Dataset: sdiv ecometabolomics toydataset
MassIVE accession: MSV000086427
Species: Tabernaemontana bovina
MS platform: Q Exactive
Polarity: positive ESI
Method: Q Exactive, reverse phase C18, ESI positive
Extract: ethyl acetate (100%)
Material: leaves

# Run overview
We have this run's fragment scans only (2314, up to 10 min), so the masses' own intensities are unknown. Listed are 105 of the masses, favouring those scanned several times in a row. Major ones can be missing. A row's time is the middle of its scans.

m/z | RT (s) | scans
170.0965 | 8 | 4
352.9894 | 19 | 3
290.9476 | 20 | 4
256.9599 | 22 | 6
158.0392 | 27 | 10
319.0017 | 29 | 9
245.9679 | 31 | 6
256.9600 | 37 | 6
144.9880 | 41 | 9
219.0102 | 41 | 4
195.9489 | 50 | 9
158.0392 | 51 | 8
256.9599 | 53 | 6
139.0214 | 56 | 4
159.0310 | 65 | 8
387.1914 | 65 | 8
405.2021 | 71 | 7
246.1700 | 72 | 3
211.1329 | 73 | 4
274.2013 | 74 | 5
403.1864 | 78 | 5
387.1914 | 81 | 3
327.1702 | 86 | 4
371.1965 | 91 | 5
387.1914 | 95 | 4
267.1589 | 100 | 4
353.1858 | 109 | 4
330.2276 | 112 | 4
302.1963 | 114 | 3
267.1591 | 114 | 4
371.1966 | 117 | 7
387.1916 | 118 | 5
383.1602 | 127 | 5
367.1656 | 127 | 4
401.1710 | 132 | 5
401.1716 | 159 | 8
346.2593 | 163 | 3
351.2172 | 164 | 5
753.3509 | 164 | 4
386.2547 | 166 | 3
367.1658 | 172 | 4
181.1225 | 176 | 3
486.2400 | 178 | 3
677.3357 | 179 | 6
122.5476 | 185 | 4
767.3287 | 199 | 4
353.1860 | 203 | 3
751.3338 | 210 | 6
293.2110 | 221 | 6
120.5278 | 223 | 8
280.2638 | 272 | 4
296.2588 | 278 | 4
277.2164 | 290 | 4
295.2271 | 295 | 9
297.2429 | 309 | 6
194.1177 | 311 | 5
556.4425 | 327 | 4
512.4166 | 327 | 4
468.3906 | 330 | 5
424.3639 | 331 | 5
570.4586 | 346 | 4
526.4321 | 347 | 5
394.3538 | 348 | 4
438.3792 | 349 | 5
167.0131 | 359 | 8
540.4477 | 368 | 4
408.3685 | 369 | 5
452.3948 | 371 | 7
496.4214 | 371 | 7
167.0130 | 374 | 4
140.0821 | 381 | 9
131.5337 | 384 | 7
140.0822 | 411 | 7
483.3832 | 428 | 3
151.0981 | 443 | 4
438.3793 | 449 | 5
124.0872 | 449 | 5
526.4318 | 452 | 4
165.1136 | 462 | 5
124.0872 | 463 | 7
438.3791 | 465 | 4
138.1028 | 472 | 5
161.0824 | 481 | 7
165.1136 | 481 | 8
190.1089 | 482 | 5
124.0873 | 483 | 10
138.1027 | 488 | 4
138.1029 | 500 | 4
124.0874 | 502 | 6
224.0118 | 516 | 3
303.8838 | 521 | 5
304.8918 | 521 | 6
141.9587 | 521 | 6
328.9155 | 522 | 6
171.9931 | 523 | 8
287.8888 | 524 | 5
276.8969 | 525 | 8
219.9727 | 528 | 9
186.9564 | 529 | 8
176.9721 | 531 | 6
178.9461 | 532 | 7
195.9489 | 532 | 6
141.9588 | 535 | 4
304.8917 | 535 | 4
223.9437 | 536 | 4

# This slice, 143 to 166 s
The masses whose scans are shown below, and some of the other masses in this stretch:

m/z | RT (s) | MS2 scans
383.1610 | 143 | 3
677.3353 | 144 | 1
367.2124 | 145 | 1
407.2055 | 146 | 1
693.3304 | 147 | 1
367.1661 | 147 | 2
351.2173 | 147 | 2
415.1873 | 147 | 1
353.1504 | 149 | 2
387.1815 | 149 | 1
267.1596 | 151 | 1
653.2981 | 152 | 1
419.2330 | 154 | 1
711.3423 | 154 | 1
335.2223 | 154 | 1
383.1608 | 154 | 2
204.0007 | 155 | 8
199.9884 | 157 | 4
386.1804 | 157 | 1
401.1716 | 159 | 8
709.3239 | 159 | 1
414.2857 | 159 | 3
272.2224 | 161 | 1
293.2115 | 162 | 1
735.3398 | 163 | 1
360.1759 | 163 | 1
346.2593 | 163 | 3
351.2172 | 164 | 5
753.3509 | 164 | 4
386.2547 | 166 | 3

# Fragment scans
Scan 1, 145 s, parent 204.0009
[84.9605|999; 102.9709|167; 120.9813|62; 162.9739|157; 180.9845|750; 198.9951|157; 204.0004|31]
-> Reads as inorganic or metal-containing ion.

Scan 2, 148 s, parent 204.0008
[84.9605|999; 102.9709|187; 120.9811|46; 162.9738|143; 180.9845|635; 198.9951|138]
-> Reads as inorganic or metal-containing ion.

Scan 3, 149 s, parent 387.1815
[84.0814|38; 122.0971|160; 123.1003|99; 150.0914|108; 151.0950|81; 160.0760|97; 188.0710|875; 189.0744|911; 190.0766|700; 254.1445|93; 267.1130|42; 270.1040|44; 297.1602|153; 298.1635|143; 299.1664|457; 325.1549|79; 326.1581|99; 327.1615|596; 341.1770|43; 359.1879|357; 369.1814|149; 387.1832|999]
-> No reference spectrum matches. Formula: undetermined. Neutral losses: CO to 359.1879, C2H4O2 to 327.1615. Fragments with one fitting formula: 122.0971 C8H12N+.

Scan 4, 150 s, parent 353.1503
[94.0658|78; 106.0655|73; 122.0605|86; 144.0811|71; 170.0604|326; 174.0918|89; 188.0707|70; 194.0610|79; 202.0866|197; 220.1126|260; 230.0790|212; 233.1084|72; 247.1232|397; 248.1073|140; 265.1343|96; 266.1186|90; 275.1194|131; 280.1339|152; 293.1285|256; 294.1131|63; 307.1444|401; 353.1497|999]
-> Composition C20H21N2O4+; not identified further.
Annotated peaks: 94.0658 C6H8N+; 106.0655 C7H8N+; 122.0605 C7H8NO+; 144.0811 C10H10N+; 170.0604 C11H8NO+ (C9H13NO3 lost); 174.0918 C11H12NO+ (C9H9NO3 lost); 188.0707 C11H10NO2+ (C9H11NO2 lost); 194.0610 C13H8NO+ (C7H13NO3 lost); 202.0866 C12H12NO2+ (C8H9NO2 lost); 220.1126 C16H14N+ (C4H7NO4 lost); 233.1084 C16H13N2+ (C4H8O4 lost); 247.1232 C17H15N2+ (C3H6O4 lost); 248.1073 C17H14NO+ (C3H7NO3 lost); 265.1343 C17H17N2O+ (C3H4O3 lost); 266.1186 C17H16NO2+ (C3H5NO2 lost); 275.1194 C18H15N2O+ (C2H6O3 lost); 280.1339 C18H18NO2+ (C2H3NO2 lost); 293.1285 C18H17N2O2+ (C2H4O2 lost); 294.1131 C18H16NO3+ (C2H5NO lost); 307.1444 C19H19N2O2+ (CH2O2 lost); 353.1497 precursor

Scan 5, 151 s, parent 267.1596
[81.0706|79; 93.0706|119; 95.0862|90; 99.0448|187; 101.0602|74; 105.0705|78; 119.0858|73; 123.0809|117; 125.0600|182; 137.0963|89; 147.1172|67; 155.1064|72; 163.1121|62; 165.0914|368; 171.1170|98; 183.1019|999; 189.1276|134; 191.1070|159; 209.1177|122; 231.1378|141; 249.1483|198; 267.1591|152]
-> Composition C15H23O4+; not identified further.
Annotated peaks: 81.0706 C6H9+ (C9H14O4 lost); 93.0706 C7H9+ (C8H14O4 lost); 95.0862 C7H11+ (C8H12O4 lost); 99.0448 C5H7O2+ (C10H16O2 lost); 101.0602 C5H9O2+ (C10H14O2 lost); 105.0705 C8H9+ (C7H14O4 lost); 119.0858 C9H11+ (C6H12O4 lost); 123.0809 C8H11O+ (C7H12O3 lost); 125.0600 C7H9O2+ (C8H14O2 lost); 137.0963 C9H13O+ (C6H10O3 lost); 147.1172 C11H15+ (C4H8O4 lost); 155.1064 C9H15O2+ (C6H8O2 lost); 163.1121 C11H15O+ (C4H8O3 lost); 165.0914 C10H13O2+ (C5H10O2 lost); 171.1170 C13H15+; 183.1019 C10H15O3+ (C5H8O lost); 189.1276 C13H17O+ (C2H6O3 lost); 191.1070 C12H15O2+ (C3H8O2 lost); 209.1177 C12H17O3+ (C3H6O lost); 231.1378 C15H19O2+ (2 H2O lost); 249.1483 C15H21O3+ (H2O lost); 267.1591 precursor

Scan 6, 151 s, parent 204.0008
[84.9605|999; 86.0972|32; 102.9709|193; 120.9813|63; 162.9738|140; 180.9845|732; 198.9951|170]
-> Reads as inorganic or metal-containing ion.

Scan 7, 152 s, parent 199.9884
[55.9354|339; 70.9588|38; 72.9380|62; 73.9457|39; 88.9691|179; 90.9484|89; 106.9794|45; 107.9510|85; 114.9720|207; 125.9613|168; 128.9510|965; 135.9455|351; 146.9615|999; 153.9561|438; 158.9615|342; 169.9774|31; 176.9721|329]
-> Reads as inorganic or metal-containing ion.

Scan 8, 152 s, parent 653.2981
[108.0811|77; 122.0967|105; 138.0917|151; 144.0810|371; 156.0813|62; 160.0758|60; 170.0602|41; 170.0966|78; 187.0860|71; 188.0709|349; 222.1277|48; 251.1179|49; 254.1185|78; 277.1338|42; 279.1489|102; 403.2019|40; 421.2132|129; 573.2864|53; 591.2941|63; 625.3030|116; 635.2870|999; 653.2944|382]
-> C37H41N4O7+; most likely C37H40N4O7 as [M+H]+. No structure assigned. Likely class: Tetrapyrroles and derivatives.
Annotated peaks: 108.0811 C7H10N+; 122.0967 C8H12N+; 138.0917 C8H12NO+; 144.0810 C10H10N+; 156.0813 C11H10N+; 160.0758 C10H10NO+; 170.0602 C11H8NO+; 170.0966 C12H12N+; 188.0709 C11H10NO2+; 222.1277 C16H16N+; 251.1179 C16H15N2O+; 254.1185 C16H16NO2+; 277.1338 C18H17N2O+; 279.1489 C18H19N2O+; 403.2019 C25H27N2O3+; 421.2132 C25H29N2O4+; 625.3030 C36H41N4O6+ (CO lost); 635.2870 C37H39N4O6+ (H2O lost); 653.2944 precursor

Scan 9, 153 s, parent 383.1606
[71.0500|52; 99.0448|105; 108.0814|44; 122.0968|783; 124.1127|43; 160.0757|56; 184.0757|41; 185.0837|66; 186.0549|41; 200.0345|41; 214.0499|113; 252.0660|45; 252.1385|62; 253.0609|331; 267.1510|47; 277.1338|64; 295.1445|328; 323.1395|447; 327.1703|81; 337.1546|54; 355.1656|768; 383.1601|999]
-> Composition C21H23N2O5+; not identified further.
Annotated peaks: 71.0500 C4H7O+; 99.0448 C5H7O2+; 108.0814 C7H10N+; 122.0968 C8H12N+; 124.1127 C8H14N+; 160.0757 C10H10NO+; 184.0757 C12H10NO+ (C9H13NO4 lost); 186.0549 C11H8NO2+ (C10H15NO3 lost); 200.0345 C11H6NO3+ (C10H17NO2 lost); 214.0499 C12H8NO3+ (C9H15NO2 lost); 252.0660 C15H10NO3+ (C6H13NO2 lost); 252.1385 C17H18NO+ (C4H5NO4 lost); 253.0609 C14H9N2O3+ (C7H14O2 lost); 267.1510 C17H19N2O+ (C4H4O4 lost); 277.1338 C18H17N2O+ (C3H6O4 lost); 295.1445 C18H19N2O2+ (C3H4O3 lost); 323.1395 C19H19N2O3+ (C2H4O2 lost); 327.1703 C19H23N2O3+ (C2O2 lost); 337.1546 C20H21N2O3+ (CH2O2 lost); 355.1656 C20H23N2O4+ (CO lost); 383.1601 precursor

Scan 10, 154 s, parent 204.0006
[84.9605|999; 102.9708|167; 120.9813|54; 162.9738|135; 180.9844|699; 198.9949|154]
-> Reads as inorganic or metal-containing ion.

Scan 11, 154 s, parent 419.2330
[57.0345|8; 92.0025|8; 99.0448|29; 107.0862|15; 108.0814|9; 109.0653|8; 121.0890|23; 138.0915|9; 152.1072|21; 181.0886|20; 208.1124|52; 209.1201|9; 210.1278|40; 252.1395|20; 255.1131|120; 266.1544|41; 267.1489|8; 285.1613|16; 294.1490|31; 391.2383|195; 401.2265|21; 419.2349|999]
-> Ion formula probably C26H31N2O3+.
Annotated peaks: 57.0345 C3H5O+; 99.0448 C5H7O2+; 107.0862 C8H11+; 108.0814 C7H10N+; 109.0653 C7H9O+; 121.0890 C8H11N+•; 138.0915 C8H12NO+; 152.1072 C9H14NO+; 181.0886 C13H11N+•; 208.1124 C15H14N+; 210.1278 C15H16N+; 252.1395 C17H18NO+ (C9H13NO2 lost); 255.1131 C15H15N2O2+ (C11H16O lost); 266.1544 C18H20NO+ (C8H11NO2 lost); 267.1489 C17H19N2O+ (C9H12O2 lost); 285.1613 C17H21N2O2+ (C9H10O lost); 294.1490 C19H20NO2+ (C7H11NO lost); 391.2383 C25H31N2O2+ (CO lost); 419.2349 precursor

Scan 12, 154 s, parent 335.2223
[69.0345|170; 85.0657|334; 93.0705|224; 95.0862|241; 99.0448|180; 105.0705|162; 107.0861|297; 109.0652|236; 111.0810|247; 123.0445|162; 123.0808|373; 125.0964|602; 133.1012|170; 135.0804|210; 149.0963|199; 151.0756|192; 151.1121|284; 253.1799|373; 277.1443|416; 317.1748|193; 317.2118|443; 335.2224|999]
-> Composition C20H31O4+; not identified further.
Annotated peaks: 69.0345 C4H5O+; 85.0657 C5H9O+; 93.0705 C7H9+; 95.0862 C7H11+; 99.0448 C5H7O2+; 105.0705 C8H9+; 107.0861 C8H11+; 109.0652 C7H9O+; 111.0810 C7H11O+; 123.0445 C7H7O2+; 123.0808 C8H11O+; 125.0964 C8H13O+; 133.1012 C10H13+; 135.0804 C9H11O+; 149.0963 C10H13O+ (C10H18O3 lost); 151.0756 C9H11O2+ (C11H20O2 lost); 151.1121 C10H15O+ (C10H16O3 lost); 253.1799 C15H25O3+ (C5H6O lost); 277.1443 C16H21O4+ (C4H10 lost); 317.2118 C20H29O3+ (H2O lost); 335.2224 precursor

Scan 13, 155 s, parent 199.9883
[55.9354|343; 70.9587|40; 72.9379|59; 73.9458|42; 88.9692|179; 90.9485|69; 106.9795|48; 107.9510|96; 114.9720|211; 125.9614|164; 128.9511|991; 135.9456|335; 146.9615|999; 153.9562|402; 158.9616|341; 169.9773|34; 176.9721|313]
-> Reads as inorganic or metal-containing ion.

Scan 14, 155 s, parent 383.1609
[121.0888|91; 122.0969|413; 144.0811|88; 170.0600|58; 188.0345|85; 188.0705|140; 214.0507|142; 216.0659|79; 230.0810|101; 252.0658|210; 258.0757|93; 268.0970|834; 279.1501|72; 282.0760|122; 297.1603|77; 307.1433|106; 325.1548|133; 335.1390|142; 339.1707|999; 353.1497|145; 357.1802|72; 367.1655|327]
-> C21H23N2O5+; most likely C21H22N2O5 as [M+H]+. No structure assigned. This scan alone may not settle the call.
Annotated peaks: 122.0969 C8H12N+; 144.0811 C10H10N+; 170.0600 C11H8NO+; 188.0345 C10H6NO3+ (C11H17NO2 lost); 188.0705 C11H10NO2+ (C10H13NO3 lost); 214.0507 C12H8NO3+ (C9H15NO2 lost); 216.0659 C12H10NO3+ (C9H13NO2 lost); 230.0810 C13H12NO3+ (C8H11NO2 lost); 252.0658 C15H10NO3+ (C6H13NO2 lost); 258.0757 C14H12NO4+ (C7H11NO lost); 268.0970 C16H14NO3+ (C5H9NO2 lost); 279.1501 C18H19N2O+ (C3H4O4 lost); 282.0760 C16H12NO4+ (C5H11NO lost); 297.1603 C18H21N2O2+ (C3H2O3 lost); 307.1433 C19H19N2O2+ (C2H4O3 lost); 325.1548 C19H21N2O3+ (C2H2O2 lost); 335.1390 C20H19N2O3+ (CH4O2 lost); 339.1707 C20H23N2O3+ (CO2 lost); 353.1497 C20H21N2O4+ (CH2O lost)

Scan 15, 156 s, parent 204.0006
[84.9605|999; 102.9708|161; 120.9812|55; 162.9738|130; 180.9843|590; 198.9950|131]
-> Reads as inorganic or metal-containing ion.

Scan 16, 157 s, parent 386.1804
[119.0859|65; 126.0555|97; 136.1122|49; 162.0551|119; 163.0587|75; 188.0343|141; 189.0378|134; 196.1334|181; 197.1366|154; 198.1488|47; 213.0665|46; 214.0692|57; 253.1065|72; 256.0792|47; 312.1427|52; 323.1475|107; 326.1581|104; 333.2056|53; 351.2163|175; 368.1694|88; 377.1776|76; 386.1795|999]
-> C21H25N2O5+; most likely C21H24N2O5 as [M+H]+. No structure assigned. What was isolated is the M+1 isotope of that ion.

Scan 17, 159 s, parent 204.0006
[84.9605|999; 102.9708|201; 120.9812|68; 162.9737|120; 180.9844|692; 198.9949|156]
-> Reads as inorganic or metal-containing ion.

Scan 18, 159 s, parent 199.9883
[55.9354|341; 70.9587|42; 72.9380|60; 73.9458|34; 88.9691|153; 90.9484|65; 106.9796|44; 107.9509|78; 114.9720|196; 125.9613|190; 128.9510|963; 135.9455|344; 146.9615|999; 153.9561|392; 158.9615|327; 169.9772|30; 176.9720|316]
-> Reads as inorganic or metal-containing ion.

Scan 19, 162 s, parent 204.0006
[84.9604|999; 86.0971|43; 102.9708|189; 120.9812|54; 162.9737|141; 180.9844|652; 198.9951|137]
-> Reads as inorganic or metal-containing ion.

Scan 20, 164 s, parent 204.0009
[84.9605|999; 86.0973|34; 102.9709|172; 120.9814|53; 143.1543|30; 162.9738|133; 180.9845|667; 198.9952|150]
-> Reads as inorganic or metal-containing ion.

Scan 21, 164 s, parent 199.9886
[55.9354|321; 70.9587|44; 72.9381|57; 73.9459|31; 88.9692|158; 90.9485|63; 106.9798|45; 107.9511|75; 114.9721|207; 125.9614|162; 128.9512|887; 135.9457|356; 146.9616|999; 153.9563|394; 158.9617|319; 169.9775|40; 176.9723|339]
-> Reads as inorganic or metal-containing ion.

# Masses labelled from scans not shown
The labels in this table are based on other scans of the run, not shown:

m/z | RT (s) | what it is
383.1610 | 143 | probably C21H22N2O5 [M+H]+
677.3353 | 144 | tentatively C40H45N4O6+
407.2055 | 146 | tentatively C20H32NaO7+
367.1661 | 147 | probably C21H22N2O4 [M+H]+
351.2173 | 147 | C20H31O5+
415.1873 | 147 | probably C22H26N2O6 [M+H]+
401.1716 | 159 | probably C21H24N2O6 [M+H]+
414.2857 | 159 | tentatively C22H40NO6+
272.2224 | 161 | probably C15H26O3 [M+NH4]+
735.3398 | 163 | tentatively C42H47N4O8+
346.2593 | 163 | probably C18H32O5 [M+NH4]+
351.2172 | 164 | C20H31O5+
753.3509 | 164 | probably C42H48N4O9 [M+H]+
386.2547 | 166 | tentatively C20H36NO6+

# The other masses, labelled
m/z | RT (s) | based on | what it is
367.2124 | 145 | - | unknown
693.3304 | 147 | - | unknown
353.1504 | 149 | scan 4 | C20H21N2O4+
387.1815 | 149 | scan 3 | unknown
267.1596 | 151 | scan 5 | C15H23O4+
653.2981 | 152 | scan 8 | probably C37H40N4O7 [M+H]+
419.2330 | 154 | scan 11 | tentatively C26H31N2O3+
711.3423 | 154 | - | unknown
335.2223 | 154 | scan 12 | C20H31O4+
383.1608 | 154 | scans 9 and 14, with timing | probably [M+H-H2O]+ of the molecule that gives 401.1716 (C21H24N2O6)
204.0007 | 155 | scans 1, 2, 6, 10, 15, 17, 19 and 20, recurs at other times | probably an inorganic or metal-containing ion (perhaps background, or a peak's tail)
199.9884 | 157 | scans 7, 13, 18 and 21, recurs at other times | probably an inorganic or metal-containing ion (perhaps background, or a peak's tail)
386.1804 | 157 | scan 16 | perhaps an isotope peak of C21H25N2O5+
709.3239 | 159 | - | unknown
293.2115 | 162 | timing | probably [M+H-2H2O]+ of the molecule that gives 346.2593 (C18H32O5)
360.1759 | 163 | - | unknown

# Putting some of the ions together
- At 159 s, 2 masses probably come from one molecule, C21H24N2O6: 401.1716 [M+H]+ and 383.1608 [M+H-H2O]+.
- At 163 s, 2 masses probably come from one molecule, C18H32O5: 346.2593 [M+NH4]+ and 293.2115 [M+H-2H2O]+.